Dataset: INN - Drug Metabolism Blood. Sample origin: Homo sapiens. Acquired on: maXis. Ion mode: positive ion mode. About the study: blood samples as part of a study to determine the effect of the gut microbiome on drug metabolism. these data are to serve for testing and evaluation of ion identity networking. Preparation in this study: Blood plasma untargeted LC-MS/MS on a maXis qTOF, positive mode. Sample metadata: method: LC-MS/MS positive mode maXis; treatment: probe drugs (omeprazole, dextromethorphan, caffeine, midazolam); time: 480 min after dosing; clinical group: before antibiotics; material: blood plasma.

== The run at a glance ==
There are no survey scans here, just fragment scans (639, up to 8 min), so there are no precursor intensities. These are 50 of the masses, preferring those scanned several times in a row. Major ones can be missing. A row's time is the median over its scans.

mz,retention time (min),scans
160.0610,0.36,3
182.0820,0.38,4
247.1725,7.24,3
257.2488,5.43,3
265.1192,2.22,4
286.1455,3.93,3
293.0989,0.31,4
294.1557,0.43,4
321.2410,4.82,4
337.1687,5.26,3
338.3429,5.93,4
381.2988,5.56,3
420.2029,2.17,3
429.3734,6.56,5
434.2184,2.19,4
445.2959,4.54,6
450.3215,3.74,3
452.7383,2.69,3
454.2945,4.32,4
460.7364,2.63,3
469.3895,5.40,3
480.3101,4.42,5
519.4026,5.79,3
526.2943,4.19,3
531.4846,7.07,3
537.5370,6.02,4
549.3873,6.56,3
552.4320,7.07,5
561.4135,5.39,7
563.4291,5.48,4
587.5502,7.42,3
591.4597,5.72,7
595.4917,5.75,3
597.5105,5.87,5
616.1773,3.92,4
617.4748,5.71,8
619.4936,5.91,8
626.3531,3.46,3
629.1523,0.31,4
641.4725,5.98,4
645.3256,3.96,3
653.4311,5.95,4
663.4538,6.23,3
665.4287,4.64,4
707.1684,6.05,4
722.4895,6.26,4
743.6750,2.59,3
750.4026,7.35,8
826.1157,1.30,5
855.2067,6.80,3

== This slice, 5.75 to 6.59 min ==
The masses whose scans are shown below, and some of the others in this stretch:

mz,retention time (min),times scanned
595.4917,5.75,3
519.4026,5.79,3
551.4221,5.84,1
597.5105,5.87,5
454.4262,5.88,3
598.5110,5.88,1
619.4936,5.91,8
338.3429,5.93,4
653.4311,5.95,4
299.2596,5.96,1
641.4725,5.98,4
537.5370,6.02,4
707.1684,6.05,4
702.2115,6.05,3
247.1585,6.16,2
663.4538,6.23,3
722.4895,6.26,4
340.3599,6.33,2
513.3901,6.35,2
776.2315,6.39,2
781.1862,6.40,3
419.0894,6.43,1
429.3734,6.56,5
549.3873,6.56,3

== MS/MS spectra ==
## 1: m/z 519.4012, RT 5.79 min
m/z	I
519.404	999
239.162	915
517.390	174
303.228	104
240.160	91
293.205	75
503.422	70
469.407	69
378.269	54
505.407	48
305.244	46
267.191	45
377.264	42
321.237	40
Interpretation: Ranked ion formulas (unconfirmed): C27H55N2O7+, score 0.10.

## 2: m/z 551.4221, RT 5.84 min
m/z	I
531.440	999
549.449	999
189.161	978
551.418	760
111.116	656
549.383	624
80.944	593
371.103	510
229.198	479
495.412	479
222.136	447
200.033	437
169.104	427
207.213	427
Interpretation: Best ion formula, uncertain: C40H55O+. This scan alone may not settle the call.

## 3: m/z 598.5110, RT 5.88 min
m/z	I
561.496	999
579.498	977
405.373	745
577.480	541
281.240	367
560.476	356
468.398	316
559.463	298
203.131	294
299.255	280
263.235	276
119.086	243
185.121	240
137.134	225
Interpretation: Best ion formula, uncertain: C36H69O6+. The selected precursor is its M+1 isotope peak.

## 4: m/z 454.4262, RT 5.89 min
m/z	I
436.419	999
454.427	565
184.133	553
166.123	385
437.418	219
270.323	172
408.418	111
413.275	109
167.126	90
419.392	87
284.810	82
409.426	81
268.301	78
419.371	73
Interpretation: Best ion formula, uncertain: C28H56NO3+.
Peak formulas, by exact mass:
m/z 166.123 C10H16NO+
m/z 184.133 C10H18NO2+
m/z 268.301 C18H38N+ loss of C10H18O3
m/z 408.418 C27H54NO+ loss of CH2O2
m/z 419.392 C28H51O2+ loss of H2O + NH3
m/z 436.419 C28H54NO2+ loss of H2O
m/z 454.427 C28H56NO3+ (precursor)

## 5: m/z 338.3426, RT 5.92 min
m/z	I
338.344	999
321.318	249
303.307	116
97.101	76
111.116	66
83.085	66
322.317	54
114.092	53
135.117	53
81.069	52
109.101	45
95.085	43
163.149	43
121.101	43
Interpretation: Likely formula C22H43NO ([M+H]+, ion C22H44NO+). Class: Fatty Acyls.
Peak formulas, by exact mass:
m/z 81.069 C6H9+
m/z 83.085 C6H11+
m/z 95.085 C7H11+
m/z 97.101 C7H13+
m/z 109.101 C8H13+
m/z 111.116 C8H15+
m/z 114.092 C6H12NO+
m/z 121.101 C9H13+
m/z 135.117 C10H15+
m/z 163.149 C12H19+
m/z 303.307 C22H39+ loss of H2O + NH3
m/z 321.318 C22H41O+ loss of NH3
m/z 338.344 C22H44NO+ (precursor)

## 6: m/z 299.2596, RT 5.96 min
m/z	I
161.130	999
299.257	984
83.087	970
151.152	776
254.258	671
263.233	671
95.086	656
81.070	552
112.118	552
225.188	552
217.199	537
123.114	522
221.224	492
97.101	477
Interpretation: Best ion formula, uncertain: C18H35O3+.

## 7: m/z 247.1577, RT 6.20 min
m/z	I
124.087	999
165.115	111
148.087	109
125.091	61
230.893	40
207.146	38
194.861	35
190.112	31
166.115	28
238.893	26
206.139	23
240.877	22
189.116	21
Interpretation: Ranked ion formulas (unconfirmed): C13H19N4O+, score 0.11.

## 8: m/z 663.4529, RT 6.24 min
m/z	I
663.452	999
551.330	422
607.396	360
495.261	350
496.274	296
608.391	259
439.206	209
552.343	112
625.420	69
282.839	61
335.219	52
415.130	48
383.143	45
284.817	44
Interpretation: Composition C42H64O4P+; not identified further. Class: Organic phosphoric acids and derivatives.
Peak formulas, by exact mass:
m/z 383.143 C22H24O4P+
m/z 439.206 C26H32O4P+
m/z 495.261 C30H40O4P+ loss of C12H24
m/z 551.330 C34H48O4P+ loss of C8H16
m/z 607.396 C38H56O4P+ loss of C4H8
m/z 663.452 C42H64O4P+ (precursor)

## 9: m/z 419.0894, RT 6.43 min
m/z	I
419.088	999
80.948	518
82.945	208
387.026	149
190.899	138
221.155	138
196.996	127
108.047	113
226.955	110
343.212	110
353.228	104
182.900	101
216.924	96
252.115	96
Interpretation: Unassigned.

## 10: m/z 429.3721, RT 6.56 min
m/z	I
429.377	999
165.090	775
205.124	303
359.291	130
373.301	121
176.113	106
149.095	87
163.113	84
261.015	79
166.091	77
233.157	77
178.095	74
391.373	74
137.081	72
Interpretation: Composition C29H49O2+; not identified further.
Peak formulas, by exact mass:
m/z 149.095 C10H13O+
m/z 163.113 C11H15O+
m/z 165.090 C10H13O2+
m/z 205.124 C13H17O2+
m/z 233.157 C15H21O2+ loss of C14H28
m/z 359.291 C24H39O2+ loss of C5H10
m/z 429.377 C29H49O2+ (precursor)

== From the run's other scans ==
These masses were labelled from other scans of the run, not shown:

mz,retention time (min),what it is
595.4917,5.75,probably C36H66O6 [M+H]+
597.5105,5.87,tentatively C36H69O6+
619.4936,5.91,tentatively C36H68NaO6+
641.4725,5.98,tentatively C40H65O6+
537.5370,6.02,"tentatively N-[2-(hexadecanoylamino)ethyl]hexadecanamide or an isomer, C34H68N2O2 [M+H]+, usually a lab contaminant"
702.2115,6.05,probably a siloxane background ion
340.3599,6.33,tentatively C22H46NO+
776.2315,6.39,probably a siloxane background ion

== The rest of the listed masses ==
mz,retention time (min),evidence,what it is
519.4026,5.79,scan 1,not assigned
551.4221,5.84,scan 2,tentatively C40H55O+
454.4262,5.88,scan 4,tentatively C28H56NO3+
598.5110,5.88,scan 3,perhaps an isotope peak of C36H69O6+
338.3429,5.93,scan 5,probably C22H43NO [M+H]+
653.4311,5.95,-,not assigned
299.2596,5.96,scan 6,tentatively C18H35O3+
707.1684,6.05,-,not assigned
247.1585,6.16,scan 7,not assigned
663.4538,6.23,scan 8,C42H64O4P+
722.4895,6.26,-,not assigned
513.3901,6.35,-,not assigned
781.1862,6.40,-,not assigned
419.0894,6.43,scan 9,not assigned
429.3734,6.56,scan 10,C29H49O2+
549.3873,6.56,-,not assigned